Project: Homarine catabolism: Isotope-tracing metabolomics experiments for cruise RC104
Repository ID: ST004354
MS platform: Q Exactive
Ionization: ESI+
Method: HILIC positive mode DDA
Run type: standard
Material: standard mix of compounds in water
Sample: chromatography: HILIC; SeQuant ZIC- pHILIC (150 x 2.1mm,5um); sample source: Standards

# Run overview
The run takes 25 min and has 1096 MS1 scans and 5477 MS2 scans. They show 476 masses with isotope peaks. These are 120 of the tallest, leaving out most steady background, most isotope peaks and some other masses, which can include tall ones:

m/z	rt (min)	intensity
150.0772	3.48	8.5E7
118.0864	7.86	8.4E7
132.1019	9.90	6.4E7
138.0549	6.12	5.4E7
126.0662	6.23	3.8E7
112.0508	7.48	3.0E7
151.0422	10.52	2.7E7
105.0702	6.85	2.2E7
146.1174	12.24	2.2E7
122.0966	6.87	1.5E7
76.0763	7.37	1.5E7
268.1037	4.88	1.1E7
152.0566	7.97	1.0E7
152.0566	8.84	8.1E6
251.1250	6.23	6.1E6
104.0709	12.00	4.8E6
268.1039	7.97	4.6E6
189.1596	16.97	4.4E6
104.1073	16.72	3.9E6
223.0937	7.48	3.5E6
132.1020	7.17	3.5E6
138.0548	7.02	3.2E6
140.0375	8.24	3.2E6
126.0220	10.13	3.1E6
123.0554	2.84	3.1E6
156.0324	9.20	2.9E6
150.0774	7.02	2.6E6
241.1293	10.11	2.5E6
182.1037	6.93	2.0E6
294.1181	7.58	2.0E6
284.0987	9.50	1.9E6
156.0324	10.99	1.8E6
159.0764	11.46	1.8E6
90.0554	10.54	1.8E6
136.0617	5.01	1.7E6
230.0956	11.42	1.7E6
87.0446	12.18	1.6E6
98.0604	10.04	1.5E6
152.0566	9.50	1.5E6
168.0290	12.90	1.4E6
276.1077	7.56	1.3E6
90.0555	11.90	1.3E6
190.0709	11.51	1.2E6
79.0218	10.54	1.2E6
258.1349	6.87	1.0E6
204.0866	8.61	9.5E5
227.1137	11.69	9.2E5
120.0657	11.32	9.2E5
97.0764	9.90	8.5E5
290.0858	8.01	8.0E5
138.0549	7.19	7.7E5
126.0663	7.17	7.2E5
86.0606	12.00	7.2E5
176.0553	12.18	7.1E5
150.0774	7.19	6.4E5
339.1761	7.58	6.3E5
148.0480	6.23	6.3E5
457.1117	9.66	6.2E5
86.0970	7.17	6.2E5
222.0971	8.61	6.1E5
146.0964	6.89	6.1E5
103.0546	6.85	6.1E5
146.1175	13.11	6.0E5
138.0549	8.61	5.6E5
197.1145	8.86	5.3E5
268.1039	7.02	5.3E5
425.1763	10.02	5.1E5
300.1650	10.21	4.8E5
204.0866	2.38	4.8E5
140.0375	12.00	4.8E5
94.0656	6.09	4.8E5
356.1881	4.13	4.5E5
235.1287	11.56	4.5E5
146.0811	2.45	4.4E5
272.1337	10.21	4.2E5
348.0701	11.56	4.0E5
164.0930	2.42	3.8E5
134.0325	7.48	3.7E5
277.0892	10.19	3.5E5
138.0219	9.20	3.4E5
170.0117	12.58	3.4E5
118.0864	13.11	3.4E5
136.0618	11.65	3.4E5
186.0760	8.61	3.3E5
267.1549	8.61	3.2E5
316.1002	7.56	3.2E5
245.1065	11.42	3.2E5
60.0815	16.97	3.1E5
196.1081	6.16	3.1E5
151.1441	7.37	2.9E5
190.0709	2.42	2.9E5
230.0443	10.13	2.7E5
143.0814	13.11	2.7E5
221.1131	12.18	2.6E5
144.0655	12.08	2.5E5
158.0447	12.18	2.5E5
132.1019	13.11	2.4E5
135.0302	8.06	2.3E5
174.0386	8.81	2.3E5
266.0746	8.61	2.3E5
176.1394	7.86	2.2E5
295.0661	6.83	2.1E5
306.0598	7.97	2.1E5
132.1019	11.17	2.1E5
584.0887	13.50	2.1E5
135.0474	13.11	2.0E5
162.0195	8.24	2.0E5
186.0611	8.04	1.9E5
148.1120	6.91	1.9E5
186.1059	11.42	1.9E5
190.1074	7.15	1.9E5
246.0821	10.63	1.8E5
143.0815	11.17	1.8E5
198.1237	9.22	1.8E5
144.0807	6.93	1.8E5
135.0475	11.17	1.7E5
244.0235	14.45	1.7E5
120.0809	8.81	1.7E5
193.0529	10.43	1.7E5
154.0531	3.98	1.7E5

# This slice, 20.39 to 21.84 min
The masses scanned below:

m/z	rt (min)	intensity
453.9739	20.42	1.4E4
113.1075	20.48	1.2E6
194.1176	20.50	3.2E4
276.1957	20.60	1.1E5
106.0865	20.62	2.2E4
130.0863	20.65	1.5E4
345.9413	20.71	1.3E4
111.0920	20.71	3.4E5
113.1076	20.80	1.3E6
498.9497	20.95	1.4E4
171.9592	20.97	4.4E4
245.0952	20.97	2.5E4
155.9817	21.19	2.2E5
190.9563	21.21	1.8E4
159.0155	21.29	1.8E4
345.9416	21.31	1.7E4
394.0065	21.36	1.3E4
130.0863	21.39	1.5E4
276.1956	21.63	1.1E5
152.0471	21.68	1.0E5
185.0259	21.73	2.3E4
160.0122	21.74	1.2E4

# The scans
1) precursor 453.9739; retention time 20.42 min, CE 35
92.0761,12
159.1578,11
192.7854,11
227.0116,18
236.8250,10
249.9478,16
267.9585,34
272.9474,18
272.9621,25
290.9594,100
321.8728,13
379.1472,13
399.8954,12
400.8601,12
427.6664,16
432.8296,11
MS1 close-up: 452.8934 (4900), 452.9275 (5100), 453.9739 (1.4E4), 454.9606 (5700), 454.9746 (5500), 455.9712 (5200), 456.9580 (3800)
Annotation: Reads as inorganic or metal-containing ion.

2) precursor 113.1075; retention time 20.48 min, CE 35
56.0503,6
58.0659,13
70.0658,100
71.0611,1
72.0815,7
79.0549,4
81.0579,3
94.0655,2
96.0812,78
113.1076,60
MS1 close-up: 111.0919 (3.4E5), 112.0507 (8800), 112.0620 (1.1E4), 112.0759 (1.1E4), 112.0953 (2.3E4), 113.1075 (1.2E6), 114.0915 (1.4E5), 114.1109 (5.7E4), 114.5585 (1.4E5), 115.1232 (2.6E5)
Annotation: Peaks explained: 96.0812 C6H10N+, 72.0815 C4H10N+, 70.0658 C4H8N+, 58.0659 C3H8N+, 56.0503 C3H6N+. Ion C6H13N2+, likely [M+H]+ of C6H12N2; structure open.

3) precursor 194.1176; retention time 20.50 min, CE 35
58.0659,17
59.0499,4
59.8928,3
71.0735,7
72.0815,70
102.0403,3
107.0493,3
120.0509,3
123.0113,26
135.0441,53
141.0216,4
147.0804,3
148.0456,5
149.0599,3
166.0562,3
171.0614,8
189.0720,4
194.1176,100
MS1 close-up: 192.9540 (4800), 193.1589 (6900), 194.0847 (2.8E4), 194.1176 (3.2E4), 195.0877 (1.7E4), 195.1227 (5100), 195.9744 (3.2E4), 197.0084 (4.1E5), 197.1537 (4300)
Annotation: The ion is C11H16NO2+.

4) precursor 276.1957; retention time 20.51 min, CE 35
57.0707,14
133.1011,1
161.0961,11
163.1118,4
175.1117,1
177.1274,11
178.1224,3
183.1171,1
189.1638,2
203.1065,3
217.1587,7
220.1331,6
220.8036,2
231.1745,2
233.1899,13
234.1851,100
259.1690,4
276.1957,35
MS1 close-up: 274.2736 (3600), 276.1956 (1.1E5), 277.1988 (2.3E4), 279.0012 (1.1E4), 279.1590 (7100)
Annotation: Fragments: 234.1851 C15H24NO+, 233.1899 C16H25O+, 57.0707 C4H9+. The ion is C17H26NO2+.
Candidates for C17H25NO2 [M+H]+, with the chance of each: CC(C)(C)c1cc(C2CC(=O)N2)cc(C(C)(C)C)c1O (in silico) (0.10); 3-(3,5-ditert-butyl-2-hydroxyphenyl)prop-2-enamide, CC(C)(C)c1cc(C=CC(N)=O)c(O)c(C(C)(C)C)c1 (0.03); none of these (0.87)

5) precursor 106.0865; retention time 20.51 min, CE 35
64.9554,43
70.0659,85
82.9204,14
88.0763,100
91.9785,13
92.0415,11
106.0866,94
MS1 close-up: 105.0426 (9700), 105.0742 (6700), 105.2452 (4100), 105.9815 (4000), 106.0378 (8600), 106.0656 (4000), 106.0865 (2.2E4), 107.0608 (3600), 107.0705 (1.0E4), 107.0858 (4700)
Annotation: Diethanolamine, OCCNCCO; C4H11NO2, [M+H]+. No standard was run. Class: Organonitrogen compounds.
Candidates for C4H11NO2 [M+H]+, with the chance of each: Diethanolamine, OCCNCCO (0.95); none of these (0.05)

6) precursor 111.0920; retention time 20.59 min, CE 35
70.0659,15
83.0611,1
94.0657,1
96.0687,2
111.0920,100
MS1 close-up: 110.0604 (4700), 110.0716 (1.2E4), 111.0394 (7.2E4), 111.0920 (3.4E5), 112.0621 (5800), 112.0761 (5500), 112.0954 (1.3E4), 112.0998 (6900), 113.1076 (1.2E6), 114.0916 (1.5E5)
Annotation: Peaks explained: 94.0657 C6H8N+, 70.0659 C4H8N+. The ion is C6H11N2+.

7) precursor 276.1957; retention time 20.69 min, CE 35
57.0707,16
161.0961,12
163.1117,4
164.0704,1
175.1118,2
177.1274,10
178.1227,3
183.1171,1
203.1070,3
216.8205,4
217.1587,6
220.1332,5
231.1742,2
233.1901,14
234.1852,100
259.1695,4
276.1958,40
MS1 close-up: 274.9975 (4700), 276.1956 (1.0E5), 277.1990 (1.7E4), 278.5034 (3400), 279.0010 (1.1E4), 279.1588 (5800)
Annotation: The ion is C17H26NO2+.
Candidates for C17H25NO2 [M+H]+, with the chance of each: CC(C)(C)c1cc(C2CC(=O)N2)cc(C(C)(C)C)c1O (in silico) (0.10); 3-(3,5-ditert-butyl-2-hydroxyphenyl)prop-2-enamide, CC(C)(C)c1cc(C=CC(N)=O)c(O)c(C(C)(C)C)c1 (0.03); none of these (0.87)

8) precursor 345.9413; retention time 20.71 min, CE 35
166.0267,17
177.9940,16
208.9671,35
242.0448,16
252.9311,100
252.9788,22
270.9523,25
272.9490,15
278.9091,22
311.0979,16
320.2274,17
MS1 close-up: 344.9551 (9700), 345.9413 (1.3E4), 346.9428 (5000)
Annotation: Reads as inorganic or metal-containing ion.

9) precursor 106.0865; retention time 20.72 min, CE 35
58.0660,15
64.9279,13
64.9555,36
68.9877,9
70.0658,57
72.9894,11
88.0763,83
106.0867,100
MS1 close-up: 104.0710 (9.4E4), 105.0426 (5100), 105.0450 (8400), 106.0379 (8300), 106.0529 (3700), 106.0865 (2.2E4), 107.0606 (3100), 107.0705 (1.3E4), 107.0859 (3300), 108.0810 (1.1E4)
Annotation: Diethanolamine, OCCNCCO; C4H11NO2, [M+H]+. No standard was run. Class: Organonitrogen compounds.
Candidates for C4H11NO2 [M+H]+, with the chance of each: Diethanolamine, OCCNCCO (0.94); none of these (0.06)

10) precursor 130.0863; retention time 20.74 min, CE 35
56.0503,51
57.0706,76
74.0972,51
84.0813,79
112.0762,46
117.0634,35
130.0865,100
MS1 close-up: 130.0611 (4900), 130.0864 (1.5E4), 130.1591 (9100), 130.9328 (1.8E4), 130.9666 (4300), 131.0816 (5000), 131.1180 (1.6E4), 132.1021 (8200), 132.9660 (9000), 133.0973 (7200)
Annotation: Ion C6H12NO2+, likely [M+H]+ of C6H11NO2; structure open. Class: Carboxylic acids and derivatives.

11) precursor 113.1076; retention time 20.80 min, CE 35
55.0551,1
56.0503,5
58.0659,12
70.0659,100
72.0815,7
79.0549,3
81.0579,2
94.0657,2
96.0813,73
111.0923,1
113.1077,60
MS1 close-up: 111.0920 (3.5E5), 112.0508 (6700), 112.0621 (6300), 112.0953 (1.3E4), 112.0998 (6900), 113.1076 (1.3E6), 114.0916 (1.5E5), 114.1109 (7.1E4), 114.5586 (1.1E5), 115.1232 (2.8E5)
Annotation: Peaks explained: 96.0813 C6H10N+, 70.0659 C4H8N+, 58.0659 C3H8N+. Ion C6H13N2+, likely [M+H]+ of C6H12N2; structure open.

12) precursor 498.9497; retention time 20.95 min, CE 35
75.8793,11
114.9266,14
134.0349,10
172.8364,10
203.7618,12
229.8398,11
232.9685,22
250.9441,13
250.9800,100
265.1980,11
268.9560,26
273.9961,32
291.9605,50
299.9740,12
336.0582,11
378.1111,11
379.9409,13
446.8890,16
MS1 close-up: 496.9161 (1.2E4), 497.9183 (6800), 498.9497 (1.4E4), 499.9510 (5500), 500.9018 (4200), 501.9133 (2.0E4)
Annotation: Reads as inorganic or metal-containing ion.

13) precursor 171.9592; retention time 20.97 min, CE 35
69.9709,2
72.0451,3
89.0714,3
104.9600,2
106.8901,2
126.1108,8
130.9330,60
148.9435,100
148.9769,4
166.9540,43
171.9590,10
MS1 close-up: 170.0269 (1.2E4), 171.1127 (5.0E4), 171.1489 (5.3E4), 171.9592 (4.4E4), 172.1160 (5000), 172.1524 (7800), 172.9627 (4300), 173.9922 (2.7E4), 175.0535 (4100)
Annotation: Reads as inorganic or metal-containing ion.

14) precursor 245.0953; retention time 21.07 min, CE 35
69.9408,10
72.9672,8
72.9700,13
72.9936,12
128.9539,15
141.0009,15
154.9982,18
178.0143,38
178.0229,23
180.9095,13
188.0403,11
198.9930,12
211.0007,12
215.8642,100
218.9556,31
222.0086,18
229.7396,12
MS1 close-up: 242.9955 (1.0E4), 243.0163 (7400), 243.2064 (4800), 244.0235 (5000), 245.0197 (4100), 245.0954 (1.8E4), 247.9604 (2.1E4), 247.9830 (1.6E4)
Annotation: The ion is C10H17N2O3S+. Another ion of the same compound would help confirm this. Some main peaks are unassigned, so the spectrum may be mixed.

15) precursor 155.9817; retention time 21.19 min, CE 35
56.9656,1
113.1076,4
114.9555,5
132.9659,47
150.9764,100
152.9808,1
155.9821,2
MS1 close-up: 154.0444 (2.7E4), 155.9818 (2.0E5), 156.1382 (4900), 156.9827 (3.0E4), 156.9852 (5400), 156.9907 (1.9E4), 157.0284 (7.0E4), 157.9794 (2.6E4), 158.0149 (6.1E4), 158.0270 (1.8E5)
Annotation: Reads as inorganic or metal-containing ion.

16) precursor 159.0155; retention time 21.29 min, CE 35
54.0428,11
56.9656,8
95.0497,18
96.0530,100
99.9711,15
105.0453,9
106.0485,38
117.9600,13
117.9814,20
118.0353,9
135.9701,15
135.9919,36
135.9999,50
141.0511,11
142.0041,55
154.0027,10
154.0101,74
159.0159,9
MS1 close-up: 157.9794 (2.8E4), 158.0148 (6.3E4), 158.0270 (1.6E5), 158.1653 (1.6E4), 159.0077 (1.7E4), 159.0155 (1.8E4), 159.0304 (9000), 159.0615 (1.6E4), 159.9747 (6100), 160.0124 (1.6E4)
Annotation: No annotation. The spectrum may be mixed.

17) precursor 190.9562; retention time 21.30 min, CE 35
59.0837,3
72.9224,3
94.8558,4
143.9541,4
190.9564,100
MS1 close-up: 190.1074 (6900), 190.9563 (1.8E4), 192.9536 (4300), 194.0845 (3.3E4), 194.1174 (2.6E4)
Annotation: Reads as inorganic or metal-containing ion.

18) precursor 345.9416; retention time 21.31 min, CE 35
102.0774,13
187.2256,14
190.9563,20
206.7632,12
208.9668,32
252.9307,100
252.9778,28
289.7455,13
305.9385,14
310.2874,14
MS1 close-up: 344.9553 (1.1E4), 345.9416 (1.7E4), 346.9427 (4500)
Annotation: Reads as inorganic or metal-containing ion.

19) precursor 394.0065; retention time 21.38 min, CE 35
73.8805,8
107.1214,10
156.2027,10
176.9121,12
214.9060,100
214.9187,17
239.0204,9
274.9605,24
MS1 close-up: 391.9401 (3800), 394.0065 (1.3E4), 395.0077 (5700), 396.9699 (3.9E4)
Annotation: Reads as inorganic or metal-containing ion.

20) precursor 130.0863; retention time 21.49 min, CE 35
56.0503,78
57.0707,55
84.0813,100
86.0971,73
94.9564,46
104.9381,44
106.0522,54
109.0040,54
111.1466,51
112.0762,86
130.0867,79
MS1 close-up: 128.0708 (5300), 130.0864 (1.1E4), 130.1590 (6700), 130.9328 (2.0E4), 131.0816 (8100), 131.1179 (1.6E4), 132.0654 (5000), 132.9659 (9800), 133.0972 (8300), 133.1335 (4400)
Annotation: Precursor loses H2O to 112.0762, CO2 to 86.0971, CH2O2 to 84.0813. Ion C6H12NO2+, likely [M+H]+ of C6H11NO2; structure open.
Candidates for C6H11NO2 [M+H]+, with the chance of each: Nipecotic acid, O=C(O)C1CCCNC1 (0.38); none of these (0.62)

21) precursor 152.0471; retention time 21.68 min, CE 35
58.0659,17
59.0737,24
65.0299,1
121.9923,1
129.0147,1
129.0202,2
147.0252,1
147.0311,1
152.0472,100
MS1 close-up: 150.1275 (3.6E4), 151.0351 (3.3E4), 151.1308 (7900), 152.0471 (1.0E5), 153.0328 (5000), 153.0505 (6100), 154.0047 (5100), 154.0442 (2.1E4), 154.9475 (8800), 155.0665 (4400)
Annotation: Ion C6H11KNO+, likely [M+K]+ of C6H11NO; structure open. Another ion of the same compound would help confirm this.

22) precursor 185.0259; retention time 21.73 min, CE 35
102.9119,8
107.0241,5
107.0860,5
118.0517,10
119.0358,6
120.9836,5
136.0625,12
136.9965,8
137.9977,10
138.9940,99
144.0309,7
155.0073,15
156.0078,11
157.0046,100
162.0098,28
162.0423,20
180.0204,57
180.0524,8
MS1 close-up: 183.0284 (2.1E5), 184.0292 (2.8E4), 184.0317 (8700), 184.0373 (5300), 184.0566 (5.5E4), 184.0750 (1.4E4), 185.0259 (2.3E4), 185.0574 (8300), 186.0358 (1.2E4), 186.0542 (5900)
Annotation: Not annotated.

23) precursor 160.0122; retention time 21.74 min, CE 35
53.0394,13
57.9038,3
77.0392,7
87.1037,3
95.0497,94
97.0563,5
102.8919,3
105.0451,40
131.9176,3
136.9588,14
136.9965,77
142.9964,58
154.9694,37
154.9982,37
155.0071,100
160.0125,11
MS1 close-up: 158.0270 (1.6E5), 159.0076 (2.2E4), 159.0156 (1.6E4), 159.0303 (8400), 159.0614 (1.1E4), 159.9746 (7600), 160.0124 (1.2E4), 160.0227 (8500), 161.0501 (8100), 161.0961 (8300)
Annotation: Not annotated. The spectrum may be mixed.

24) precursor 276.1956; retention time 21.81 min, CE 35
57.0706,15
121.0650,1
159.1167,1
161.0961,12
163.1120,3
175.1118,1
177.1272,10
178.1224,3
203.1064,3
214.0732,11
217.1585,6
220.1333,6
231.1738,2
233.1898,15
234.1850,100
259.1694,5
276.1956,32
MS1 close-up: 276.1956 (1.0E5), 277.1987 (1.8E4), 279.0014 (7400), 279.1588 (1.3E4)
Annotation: Fragments: 234.1850 C15H24NO+, 233.1898 C16H25O+, 217.1585 C15H21O+, 177.1272 C12H17O+, 161.0961 C11H13O+, 57.0706 C4H9+. The ion is C17H26NO2+.
Candidates for C17H25NO2 [M+H]+, with the chance of each: CC(C)(C)c1cc(C2CC(=O)N2)cc(C(C)(C)C)c1O (in silico) (0.10); 3-(3,5-ditert-butyl-2-hydroxyphenyl)prop-2-enamide, CC(C)(C)c1cc(C=CC(N)=O)c(O)c(C(C)(C)C)c1 (0.03); none of these (0.87)

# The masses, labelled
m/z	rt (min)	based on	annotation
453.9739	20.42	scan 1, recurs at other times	probably an inorganic or metal-containing ion (perhaps background, or a peak's tail)
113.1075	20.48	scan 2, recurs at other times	probably C6H12N2 [M+H]+ (perhaps background, or a peak's tail)
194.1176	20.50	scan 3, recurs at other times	C11H16NO2+ (perhaps background, or a peak's tail)
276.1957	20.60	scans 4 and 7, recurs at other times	C17H26NO2+ (perhaps background, or a peak's tail)
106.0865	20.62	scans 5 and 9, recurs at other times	Diethanolamine, C4H11NO2 [M+H]+, usually a lab contaminant (perhaps background, or a peak's tail)
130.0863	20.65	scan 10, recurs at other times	probably C6H11NO2 [M+H]+ (perhaps background, or a peak's tail)
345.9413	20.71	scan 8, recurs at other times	probably an inorganic or metal-containing ion (perhaps background, or a peak's tail)
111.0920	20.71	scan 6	C6H11N2+
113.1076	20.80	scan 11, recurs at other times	probably C6H12N2 [M+H]+ (perhaps background, or a peak's tail)
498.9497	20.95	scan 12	probably an inorganic or metal-containing ion
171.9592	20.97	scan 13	probably an inorganic or metal-containing ion
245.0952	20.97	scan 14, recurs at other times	probably C10H17N2O3S+ (the spectrum may be mixed) (perhaps background, or a peak's tail)
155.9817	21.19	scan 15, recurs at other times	probably an inorganic or metal-containing ion (perhaps background, or a peak's tail)
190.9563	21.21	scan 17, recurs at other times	probably an inorganic or metal-containing ion (perhaps background, or a peak's tail)
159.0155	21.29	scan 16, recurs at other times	unknown (perhaps background, or a peak's tail)
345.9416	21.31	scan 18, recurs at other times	probably an inorganic or metal-containing ion (perhaps background, or a peak's tail)
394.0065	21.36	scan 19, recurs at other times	probably an inorganic or metal-containing ion (perhaps background, or a peak's tail)
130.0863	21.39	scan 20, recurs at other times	probably C6H11NO2 [M+H]+ (perhaps background, or a peak's tail)
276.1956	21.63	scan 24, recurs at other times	C17H26NO2+ (perhaps background, or a peak's tail)
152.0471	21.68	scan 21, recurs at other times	probably C6H11NO [M+K]+ (perhaps background, or a peak's tail)
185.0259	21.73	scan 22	unknown
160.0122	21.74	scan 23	unknown